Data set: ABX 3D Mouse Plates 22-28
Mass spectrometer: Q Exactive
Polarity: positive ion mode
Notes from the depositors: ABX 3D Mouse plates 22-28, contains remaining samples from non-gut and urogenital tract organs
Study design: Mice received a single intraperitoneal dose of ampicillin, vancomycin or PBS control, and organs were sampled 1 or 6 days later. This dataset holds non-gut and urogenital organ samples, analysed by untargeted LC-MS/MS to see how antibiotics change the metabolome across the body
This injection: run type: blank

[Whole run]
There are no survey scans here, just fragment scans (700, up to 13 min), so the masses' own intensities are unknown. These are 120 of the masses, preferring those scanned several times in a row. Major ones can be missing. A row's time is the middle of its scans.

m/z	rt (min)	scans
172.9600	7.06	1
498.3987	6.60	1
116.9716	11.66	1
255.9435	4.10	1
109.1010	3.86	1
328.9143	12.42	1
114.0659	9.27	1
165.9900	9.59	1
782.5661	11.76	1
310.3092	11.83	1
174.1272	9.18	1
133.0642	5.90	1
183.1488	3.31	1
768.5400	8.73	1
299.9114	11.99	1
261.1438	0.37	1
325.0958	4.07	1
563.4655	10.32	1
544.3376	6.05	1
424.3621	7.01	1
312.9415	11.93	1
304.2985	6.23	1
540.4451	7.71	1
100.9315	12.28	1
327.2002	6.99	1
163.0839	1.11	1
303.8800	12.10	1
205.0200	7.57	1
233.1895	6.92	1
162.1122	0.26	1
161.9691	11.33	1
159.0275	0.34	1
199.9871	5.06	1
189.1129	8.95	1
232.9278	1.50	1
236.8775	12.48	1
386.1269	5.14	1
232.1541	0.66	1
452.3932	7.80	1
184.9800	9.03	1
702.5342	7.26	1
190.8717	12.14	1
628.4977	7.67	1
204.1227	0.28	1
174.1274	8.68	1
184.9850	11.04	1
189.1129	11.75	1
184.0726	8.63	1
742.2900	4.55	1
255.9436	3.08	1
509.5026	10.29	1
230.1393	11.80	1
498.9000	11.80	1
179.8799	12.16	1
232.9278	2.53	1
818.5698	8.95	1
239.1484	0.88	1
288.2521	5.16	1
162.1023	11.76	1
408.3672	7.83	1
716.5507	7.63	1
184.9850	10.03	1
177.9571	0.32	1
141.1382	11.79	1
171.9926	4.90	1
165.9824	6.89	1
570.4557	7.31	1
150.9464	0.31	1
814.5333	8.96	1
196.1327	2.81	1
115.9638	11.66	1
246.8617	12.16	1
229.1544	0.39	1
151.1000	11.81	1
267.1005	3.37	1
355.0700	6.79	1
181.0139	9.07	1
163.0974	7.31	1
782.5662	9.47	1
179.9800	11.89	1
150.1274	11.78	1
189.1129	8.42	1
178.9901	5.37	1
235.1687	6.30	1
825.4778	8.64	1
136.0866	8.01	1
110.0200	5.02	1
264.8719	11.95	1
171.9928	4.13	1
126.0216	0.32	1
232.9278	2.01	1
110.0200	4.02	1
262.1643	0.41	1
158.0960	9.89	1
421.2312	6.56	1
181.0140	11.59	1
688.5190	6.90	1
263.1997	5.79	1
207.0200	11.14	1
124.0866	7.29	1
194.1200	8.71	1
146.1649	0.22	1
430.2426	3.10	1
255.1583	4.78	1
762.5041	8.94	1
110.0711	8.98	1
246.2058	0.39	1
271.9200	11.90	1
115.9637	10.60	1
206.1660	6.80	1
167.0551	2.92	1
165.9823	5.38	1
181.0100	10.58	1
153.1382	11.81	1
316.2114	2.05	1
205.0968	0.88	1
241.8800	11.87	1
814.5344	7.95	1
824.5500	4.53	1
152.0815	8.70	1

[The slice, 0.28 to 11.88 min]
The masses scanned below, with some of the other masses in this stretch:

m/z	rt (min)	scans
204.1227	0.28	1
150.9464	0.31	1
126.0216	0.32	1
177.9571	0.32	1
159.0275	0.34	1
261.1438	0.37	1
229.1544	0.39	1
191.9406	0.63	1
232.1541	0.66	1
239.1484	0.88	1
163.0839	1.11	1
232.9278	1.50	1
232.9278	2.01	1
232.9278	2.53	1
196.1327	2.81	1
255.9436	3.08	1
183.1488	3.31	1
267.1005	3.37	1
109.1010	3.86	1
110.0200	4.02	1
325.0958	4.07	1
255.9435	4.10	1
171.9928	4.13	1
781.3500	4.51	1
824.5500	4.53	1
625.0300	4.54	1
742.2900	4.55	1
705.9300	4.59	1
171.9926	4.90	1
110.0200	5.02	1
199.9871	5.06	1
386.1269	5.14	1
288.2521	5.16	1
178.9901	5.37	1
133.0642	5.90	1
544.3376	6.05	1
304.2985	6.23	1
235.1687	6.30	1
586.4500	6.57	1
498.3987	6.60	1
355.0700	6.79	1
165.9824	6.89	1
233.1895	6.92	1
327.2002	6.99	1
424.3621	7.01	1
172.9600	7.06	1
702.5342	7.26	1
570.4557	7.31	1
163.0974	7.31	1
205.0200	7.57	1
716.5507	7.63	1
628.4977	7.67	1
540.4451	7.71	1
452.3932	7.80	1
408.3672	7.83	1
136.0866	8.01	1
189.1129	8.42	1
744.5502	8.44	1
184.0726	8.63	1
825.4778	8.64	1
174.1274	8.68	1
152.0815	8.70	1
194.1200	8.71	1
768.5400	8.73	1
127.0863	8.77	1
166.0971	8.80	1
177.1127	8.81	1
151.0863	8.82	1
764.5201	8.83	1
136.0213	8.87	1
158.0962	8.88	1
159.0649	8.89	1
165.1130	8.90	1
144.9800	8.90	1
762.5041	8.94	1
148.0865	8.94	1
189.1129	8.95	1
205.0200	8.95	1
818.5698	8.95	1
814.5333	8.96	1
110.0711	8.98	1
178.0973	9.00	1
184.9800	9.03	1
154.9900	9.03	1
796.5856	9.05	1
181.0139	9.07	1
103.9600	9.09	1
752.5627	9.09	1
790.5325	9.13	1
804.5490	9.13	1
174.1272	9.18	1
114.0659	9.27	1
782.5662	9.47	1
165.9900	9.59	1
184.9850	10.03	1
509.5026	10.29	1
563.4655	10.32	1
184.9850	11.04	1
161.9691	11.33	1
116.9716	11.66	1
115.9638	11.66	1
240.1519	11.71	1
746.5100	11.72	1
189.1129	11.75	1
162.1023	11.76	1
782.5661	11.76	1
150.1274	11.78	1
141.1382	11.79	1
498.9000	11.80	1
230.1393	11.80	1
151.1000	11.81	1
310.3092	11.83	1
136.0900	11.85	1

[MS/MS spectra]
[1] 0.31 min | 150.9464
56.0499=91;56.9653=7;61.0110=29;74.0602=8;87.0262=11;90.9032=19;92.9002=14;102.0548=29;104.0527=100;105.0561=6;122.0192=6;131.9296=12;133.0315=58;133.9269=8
Formula: undetermined. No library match.

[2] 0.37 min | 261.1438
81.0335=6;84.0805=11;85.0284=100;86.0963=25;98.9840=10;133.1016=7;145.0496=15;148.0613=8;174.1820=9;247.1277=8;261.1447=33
Likely formula C11H20N2O5 ([M+H]+, ion C11H21N2O5+). Class: Carboxylic acids and derivatives.
Fragment ions: 81.0335 = C5H5O+; 84.0805 = C5H10N+; 85.0284 = C4H5O2+; 86.0963 = C5H12N+; 133.1016 = C10H13+; 145.0496 = C6H9O4+; 247.1277 = C10H19N2O5+ loss of CH2; 261.1447 = C11H21N2O5+ (precursor)

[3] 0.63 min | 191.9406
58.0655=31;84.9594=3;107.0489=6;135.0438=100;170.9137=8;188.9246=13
Formula: undetermined. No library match.

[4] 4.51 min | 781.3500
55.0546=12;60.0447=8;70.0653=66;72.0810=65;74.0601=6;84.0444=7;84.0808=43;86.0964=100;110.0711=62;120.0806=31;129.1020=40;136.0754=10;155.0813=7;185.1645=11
Small ions: 155.0813 C7H11N2O2+, 136.0754 C8H10NO+, 129.1020 C6H13N2O+, 120.0806 C8H10N+, 110.0711 C5H8N3+, 86.0964 C5H12N+, 84.0808 C5H10N+, 84.0444 C4H6NO+, 74.0601 C3H8NO+, 72.0810 C4H10N+, 70.0653 C4H8N+, 60.0447 C2H6NO+, 55.0546 C4H7+. Formula: undetermined. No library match.

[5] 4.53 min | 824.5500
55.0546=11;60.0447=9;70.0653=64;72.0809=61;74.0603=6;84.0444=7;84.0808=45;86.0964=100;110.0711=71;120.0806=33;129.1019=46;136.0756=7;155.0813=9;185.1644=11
Small ions: 155.0813 C7H11N2O2+, 136.0756 C8H10NO+, 129.1019 C6H13N2O+, 120.0806 C8H10N+, 110.0711 C5H8N3+, 86.0964 C5H12N+, 84.0808 C5H10N+, 84.0444 C4H6NO+, 74.0603 C3H8NO+, 72.0809 C4H10N+, 70.0653 C4H8N+, 60.0447 C2H6NO+, 55.0546 C4H7+. Formula: undetermined. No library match.

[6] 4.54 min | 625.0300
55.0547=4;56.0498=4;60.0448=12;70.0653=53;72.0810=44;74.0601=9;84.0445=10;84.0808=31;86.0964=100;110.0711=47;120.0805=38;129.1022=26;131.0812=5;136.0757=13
Small ions: 136.0757 C8H10NO+, 131.0812 C5H11N2O2+, 129.1022 C6H13N2O+, 120.0805 C8H10N+, 110.0711 C5H8N3+, 86.0964 C5H12N+, 84.0808 C5H10N+, 84.0445 C4H6NO+, 74.0601 C3H8NO+, 72.0810 C4H10N+, 70.0653 C4H8N+, 60.0448 C2H6NO+. Formula: undetermined. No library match.

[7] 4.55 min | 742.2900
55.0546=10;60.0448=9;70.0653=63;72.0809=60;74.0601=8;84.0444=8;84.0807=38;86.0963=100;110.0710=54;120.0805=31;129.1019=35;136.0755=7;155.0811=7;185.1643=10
Small ions: 155.0811 C7H11N2O2+, 136.0755 C8H10NO+, 129.1019 C6H13N2O+, 120.0805 C8H10N+, 110.0710 C5H8N3+, 86.0963 C5H12N+, 84.0807 C5H10N+, 84.0444 C4H6NO+, 74.0601 C3H8NO+, 72.0809 C4H10N+, 70.0653 C4H8N+, 60.0448 C2H6NO+, 55.0546 C4H7+. Formula: undetermined. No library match.

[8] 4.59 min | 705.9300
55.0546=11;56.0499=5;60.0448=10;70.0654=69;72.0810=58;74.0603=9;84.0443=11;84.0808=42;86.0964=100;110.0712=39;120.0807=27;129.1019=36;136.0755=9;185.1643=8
Small ions: 136.0755 C8H10NO+, 129.1019 C6H13N2O+, 120.0807 C8H10N+, 110.0712 C5H8N3+, 86.0964 C5H12N+, 84.0808 C5H10N+, 84.0443 C4H6NO+, 74.0603 C3H8NO+, 72.0810 C4H10N+, 70.0654 C4H8N+, 60.0448 C2H6NO+, 55.0546 C4H7+. Formula: undetermined. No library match.

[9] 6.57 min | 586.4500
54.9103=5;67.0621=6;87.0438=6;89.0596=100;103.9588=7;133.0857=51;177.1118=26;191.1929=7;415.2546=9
Tentatively CCCCCCCCCCCOCCOCCOCCOCCOCCOCCOCCOCCOCCO or a related isomer (C29H60O10, [M+NH4]+). Class: Organooxygen compounds.
Fragment ions: 87.0438 = C4H7O2+; 89.0596 = C4H9O2+; 133.0857 = C6H13O3+; 177.1118 = C8H17O4+; 415.2546 = C18H39O10+

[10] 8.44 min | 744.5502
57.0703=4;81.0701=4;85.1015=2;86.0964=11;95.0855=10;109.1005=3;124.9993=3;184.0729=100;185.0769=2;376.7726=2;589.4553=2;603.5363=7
Ion formula C41H79NO8P+; adduct and structure open. Class: Glycerophospholipids.
Fragment ions: 57.0703 = C4H9+; 81.0701 = C6H9+; 86.0964 = C5H12N+; 95.0855 = C7H11+; 184.0729 = C5H15NO4P+

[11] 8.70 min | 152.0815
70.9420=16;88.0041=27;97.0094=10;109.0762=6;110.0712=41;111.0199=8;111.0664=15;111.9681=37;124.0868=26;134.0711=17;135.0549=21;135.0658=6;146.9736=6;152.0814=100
Ion formula probably C7H10N3O+.

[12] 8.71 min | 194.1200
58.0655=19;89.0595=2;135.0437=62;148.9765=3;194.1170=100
Likely formula C11H15NO2 ([M+H]+, ion C11H16NO2+).
Fragment ions: 58.0655 = C3H8N+; 135.0437 = C8H7O2+ loss of C3H9N; 194.1170 = C11H16NO2+ (precursor)
Chance of each structure for C11H15NO2 [M+H]+: Butyl 4-aminobenzoate, CCCCOC(=O)c1ccc(N)cc1, p=0.36; pentyl pyridine-4-carboxylate, CCCCCOC(=O)c1ccncc1, p=0.04; something else, p=0.60

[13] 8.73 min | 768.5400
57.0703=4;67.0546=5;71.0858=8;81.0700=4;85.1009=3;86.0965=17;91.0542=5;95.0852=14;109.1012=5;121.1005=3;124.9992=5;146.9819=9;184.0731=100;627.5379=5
Small ions: 95.0852 C7H11+, 91.0542 C7H7+, 86.0965 C5H12N+, 71.0858 C5H11+. Formula: undetermined. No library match.

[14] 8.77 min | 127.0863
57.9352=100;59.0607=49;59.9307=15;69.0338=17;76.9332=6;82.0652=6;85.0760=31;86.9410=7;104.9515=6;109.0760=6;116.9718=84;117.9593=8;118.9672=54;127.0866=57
Likely formula C6H10N2O ([M+H]+, ion C6H11N2O+).

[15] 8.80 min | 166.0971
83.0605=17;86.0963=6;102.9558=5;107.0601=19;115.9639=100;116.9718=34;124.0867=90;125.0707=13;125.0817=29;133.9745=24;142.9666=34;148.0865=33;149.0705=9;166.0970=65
Ion formula probably C8H12N3O+.

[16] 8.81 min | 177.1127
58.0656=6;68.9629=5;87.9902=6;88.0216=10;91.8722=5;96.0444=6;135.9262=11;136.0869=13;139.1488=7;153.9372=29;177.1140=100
Ion formula probably C9H13N4+. This scan alone may not settle the call.

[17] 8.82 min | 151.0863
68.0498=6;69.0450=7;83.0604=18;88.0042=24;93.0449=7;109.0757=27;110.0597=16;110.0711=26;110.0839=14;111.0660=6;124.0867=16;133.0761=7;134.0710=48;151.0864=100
Ion formula C8H11N2O+; adduct and structure open.

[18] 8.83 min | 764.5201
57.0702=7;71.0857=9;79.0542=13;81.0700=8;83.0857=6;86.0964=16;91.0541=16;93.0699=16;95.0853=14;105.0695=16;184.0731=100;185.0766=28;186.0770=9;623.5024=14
Ion formula probably C43H75NO8P+. Class: Glycerophospholipids.
Fragment ions: 57.0702 = C4H9+; 71.0857 = C5H11+; 79.0542 = C6H7+; 81.0700 = C6H9+; 83.0857 = C6H11+; 86.0964 = C5H12N+; 91.0541 = C7H7+; 93.0699 = C7H9+; 95.0853 = C7H11+; 105.0695 = C8H9+; 184.0731 = C5H15NO4P+; 623.5024 = C41H67O4+

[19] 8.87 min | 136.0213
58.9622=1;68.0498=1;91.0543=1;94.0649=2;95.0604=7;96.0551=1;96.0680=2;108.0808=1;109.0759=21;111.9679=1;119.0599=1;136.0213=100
Ion formula probably C7H6NS+. This spectrum alone may not be enough to confirm it.

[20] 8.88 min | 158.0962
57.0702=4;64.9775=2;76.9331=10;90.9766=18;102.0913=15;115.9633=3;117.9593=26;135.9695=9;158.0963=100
Reads as inorganic or metal-containing ion. This scan alone may not settle the call.

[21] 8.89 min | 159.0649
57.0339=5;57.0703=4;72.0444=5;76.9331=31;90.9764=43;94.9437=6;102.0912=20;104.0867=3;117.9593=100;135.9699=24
Reads as inorganic or metal-containing ion.

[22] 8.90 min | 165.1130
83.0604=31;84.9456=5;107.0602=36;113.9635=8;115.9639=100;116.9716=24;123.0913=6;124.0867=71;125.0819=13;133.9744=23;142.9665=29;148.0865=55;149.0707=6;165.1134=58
Ion formula probably C8H13N4+.
Fragment ions: 83.0604 = C4H7N2+ loss of C4H6N2; 107.0602 = C6H7N2+ loss of C2H6N2; 123.0913 = C7H11N2+ loss of CH2N2; 124.0867 = C6H10N3+ loss of C2H3N; 125.0819 = C5H9N4+ loss of C3H4; 148.0865 = C8H10N3+ loss of NH3; 165.1134 = C8H13N4+ (precursor)

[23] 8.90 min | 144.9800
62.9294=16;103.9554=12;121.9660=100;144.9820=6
Reads as inorganic or metal-containing ion. This scan alone may not settle the call.

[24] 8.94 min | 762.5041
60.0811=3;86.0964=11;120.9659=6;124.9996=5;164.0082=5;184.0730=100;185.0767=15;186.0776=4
Ion formula probably C41H74NNaO8P+. Class: Glycerophospholipids.
Fragment ions: 86.0964 = C5H12N+; 164.0082 = C2H8NNaO4P+

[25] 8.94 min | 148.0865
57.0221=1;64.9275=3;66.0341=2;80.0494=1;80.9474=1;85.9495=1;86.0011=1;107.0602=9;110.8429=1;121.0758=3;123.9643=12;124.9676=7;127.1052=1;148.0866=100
Ion formula C8H10N3+; adduct and structure open.

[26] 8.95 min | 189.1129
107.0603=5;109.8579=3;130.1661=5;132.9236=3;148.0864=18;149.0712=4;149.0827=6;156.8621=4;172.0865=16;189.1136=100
Ion formula C10H13N4+; adduct and structure open. This scan alone may not settle the call.
Fragment ions: 107.0603 = C6H7N2+ loss of C4H6N2; 148.0864 = C8H10N3+ loss of C2H3N; 149.0827 = C7H9N4+ loss of C3H4; 172.0865 = C10H10N3+ loss of NH3; 189.1136 = C10H13N4+ (precursor)

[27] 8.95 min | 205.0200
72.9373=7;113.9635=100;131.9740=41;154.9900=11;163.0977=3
Reads as inorganic or metal-containing ion.

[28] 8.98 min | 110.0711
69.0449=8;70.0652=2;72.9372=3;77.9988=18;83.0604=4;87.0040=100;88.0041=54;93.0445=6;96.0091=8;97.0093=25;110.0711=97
Ion formula probably C5H8N3+. This spectrum alone may not be enough to confirm it. Some main peaks are unassigned, so the spectrum may be mixed.

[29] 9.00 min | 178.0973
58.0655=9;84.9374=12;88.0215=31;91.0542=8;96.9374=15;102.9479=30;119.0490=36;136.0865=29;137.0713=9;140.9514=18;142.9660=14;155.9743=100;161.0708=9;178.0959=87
Ion formula probably C9H12N3O+. This spectrum alone may not be enough to confirm it.

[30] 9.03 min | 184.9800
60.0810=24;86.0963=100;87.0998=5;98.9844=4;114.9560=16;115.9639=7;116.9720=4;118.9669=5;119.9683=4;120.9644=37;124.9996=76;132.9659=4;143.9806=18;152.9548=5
Reads as inorganic or metal-containing ion.

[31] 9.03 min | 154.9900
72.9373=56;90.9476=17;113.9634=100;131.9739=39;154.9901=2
Reads as inorganic or metal-containing ion.

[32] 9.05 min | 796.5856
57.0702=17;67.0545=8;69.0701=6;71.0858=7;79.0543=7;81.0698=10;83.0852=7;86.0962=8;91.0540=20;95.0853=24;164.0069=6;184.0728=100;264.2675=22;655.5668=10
Ion formula probably C45H83NO8P+. Class: Glycerophospholipids.
Fragment ions: 57.0702 = C4H9+; 67.0545 = C5H7+; 69.0701 = C5H9+; 71.0858 = C5H11+; 79.0543 = C6H7+; 81.0698 = C6H9+; 83.0852 = C6H11+; 86.0962 = C5H12N+; 91.0540 = C7H7+; 95.0853 = C7H11+; 184.0728 = C5H15NO4P+; 264.2675 = C18H34N+; 655.5668 = C43H75O4+

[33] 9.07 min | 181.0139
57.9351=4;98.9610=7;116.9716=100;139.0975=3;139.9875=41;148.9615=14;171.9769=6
Reads as inorganic or metal-containing ion.

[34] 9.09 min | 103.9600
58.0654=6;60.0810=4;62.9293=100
Reads as inorganic or metal-containing ion. This scan alone may not settle the call.

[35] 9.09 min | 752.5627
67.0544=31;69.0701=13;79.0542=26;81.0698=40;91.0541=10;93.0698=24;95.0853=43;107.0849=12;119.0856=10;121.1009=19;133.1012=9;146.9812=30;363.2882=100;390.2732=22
Small ions: 133.1012 C10H13+, 121.1009 C9H13+, 119.0856 C9H11+, 107.0849 C8H11+, 95.0853 C7H11+, 93.0698 C7H9+, 91.0541 C7H7+, 81.0698 C6H9+, 79.0542 C6H7+, 69.0701 C5H9+, 67.0544 C5H7+. Ranked ion formulas (unconfirmed): C41H79NNaO9+, score 0.16. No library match.

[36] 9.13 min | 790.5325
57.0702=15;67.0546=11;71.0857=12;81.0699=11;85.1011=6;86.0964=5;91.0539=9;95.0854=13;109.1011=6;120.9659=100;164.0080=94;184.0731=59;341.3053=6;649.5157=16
Ion formula probably C43H78NNaO8P+. Class: Glycerophospholipids.
Fragment ions: 57.0702 = C4H9+; 67.0546 = C5H7+; 71.0857 = C5H11+; 81.0699 = C6H9+; 85.1011 = C6H13+; 86.0964 = C5H12N+; 91.0539 = C7H7+; 95.0854 = C7H11+; 109.1011 = C8H13+; 164.0080 = C2H8NNaO4P+; 341.3053 = C21H41O3+

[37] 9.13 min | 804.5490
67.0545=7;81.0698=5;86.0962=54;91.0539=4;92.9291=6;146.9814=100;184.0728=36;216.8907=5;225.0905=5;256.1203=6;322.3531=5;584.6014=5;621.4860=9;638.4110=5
Likely formula C44H80NO8P ([M+Na]+, ion C44H80NNaO8P+). Class: Glycerophospholipids.
Fragment ions: 67.0545 = C5H7+; 81.0698 = C6H9+; 86.0962 = C5H12N+; 91.0539 = C7H7+; 146.9814 = C2H5NaO4P+; 225.0905 = C15H13O2+

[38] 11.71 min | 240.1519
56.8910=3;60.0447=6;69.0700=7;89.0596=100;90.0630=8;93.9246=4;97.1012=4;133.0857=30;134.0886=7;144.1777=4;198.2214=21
Likely pentaethylene glycol, OCCOCCOCCOCCOCCO (C10H22O6, [M+H]+). Class: Organooxygen compounds. The selected precursor is its M+1 isotope peak.

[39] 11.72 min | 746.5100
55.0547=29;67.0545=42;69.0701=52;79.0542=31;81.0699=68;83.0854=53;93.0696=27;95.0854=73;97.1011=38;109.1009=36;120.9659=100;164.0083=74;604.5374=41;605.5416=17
Ion formula probably C41H74NNaO7P+. Class: Glycerophospholipids.
Fragment ions: 55.0547 = C4H7+; 67.0545 = C5H7+; 69.0701 = C5H9+; 79.0542 = C6H7+; 81.0699 = C6H9+; 83.0854 = C6H11+; 93.0696 = C7H9+; 95.0854 = C7H11+; 97.1011 = C7H13+; 109.1009 = C8H13+; 164.0083 = C2H8NNaO4P+

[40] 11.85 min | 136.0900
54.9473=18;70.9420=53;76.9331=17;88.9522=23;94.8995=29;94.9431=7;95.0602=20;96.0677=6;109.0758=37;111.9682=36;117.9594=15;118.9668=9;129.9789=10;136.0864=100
Formula: undetermined. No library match.

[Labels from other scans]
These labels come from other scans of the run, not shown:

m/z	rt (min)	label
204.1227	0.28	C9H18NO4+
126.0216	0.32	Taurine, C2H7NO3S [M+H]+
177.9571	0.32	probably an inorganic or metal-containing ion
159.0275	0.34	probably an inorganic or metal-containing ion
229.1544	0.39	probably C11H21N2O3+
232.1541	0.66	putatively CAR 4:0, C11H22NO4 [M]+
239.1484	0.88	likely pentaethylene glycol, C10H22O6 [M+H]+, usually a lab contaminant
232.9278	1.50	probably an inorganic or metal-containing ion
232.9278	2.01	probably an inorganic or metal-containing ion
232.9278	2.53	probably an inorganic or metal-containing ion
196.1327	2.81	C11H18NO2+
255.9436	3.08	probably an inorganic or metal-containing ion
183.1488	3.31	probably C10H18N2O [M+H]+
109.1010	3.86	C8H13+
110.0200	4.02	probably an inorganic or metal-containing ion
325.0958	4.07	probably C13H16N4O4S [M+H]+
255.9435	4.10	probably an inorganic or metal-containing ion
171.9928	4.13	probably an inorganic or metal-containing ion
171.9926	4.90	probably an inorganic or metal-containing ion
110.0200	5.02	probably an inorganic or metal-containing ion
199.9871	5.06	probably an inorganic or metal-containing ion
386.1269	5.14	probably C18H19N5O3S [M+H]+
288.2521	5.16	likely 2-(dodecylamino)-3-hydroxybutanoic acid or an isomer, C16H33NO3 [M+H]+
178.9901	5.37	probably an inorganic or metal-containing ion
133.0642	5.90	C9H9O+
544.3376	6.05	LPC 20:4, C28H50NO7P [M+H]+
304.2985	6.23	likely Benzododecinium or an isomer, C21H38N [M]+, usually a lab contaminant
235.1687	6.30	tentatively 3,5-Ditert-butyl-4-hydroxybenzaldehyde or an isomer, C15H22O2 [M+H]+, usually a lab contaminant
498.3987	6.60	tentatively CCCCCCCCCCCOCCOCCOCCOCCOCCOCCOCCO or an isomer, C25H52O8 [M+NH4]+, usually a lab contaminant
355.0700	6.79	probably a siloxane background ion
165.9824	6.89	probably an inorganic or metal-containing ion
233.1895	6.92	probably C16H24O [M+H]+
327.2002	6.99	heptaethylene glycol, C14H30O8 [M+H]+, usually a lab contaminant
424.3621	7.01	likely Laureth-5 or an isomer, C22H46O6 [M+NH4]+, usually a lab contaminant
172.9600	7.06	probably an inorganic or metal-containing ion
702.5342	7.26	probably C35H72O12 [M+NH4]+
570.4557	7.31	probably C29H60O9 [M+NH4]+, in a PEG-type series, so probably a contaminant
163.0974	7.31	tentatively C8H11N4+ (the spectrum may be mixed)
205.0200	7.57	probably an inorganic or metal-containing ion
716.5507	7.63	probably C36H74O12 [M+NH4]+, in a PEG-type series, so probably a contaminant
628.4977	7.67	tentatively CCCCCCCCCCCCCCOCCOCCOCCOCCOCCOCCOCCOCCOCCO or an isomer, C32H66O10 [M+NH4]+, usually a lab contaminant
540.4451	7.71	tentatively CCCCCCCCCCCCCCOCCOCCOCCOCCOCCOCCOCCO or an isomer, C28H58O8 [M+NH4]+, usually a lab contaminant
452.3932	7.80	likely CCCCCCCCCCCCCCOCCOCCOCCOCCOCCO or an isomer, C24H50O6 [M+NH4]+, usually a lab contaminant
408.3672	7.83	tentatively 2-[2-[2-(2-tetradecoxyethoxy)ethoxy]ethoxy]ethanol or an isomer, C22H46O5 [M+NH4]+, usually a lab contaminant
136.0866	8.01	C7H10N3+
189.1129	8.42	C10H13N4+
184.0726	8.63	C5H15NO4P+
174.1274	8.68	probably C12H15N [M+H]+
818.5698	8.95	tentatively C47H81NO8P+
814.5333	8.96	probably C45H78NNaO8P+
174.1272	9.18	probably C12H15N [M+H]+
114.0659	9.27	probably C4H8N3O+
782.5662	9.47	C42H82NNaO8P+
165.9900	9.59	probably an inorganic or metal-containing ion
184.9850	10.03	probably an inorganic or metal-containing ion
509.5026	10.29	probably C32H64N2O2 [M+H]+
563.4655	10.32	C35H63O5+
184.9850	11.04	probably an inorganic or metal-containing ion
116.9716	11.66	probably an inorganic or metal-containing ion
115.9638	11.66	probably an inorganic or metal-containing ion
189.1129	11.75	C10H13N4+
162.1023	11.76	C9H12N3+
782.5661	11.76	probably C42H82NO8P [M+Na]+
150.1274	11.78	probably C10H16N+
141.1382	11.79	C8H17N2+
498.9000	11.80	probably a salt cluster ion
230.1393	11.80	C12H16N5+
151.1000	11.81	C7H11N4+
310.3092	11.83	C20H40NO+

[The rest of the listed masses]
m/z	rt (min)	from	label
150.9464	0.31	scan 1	unknown
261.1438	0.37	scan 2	probably C11H20N2O5 [M+H]+
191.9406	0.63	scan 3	unknown
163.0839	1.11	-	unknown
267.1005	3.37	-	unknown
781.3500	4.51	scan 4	unknown
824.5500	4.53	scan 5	unknown
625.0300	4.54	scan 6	unknown
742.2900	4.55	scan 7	unknown
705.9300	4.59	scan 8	unknown
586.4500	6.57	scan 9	tentatively CCCCCCCCCCCOCCOCCOCCOCCOCCOCCOCCOCCOCCO or an isomer, C29H60O10 [M+NH4]+, usually a lab contaminant
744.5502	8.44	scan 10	C41H79NO8P+
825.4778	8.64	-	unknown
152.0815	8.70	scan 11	tentatively C7H10N3O+
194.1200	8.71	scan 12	probably C11H15NO2 [M+H]+
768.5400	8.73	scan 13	unknown
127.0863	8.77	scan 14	probably C6H10N2O [M+H]+
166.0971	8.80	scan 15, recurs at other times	tentatively C8H12N3O+ (perhaps background, or a peak's tail)
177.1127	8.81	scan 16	tentatively C9H13N4+
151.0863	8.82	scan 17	probably C8H11N2O+
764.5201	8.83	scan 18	tentatively C43H75NO8P+
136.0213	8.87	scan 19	tentatively C7H6NS+
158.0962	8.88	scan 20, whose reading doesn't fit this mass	unknown
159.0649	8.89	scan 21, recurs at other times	probably an inorganic or metal-containing ion (perhaps background, or a peak's tail)
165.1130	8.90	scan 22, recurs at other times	tentatively C8H13N4+ (perhaps background, or a peak's tail)
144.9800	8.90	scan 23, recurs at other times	probably an inorganic or metal-containing ion (perhaps background, or a peak's tail)
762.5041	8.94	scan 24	tentatively C41H74NNaO8P+
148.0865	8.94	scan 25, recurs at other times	probably C8H10N3+ (perhaps background, or a peak's tail)
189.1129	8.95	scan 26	probably C10H13N4+
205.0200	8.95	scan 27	probably an inorganic or metal-containing ion
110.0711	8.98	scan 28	tentatively C5H8N3+ (the spectrum may be mixed)
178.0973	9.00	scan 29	tentatively C9H12N3O+
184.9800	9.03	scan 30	probably an inorganic or metal-containing ion
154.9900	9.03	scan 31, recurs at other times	probably an inorganic or metal-containing ion (perhaps background, or a peak's tail)
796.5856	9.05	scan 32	tentatively C45H83NO8P+
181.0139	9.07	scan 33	probably an inorganic or metal-containing ion
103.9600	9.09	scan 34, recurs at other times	probably an inorganic or metal-containing ion (perhaps background, or a peak's tail)
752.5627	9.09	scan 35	unknown
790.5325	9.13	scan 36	tentatively C43H78NNaO8P+
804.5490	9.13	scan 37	probably C44H80NO8P [M+Na]+
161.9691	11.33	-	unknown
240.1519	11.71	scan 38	perhaps an isotope peak of C10H23O6+
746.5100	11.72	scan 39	tentatively C41H74NNaO7P+
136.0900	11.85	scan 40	unknown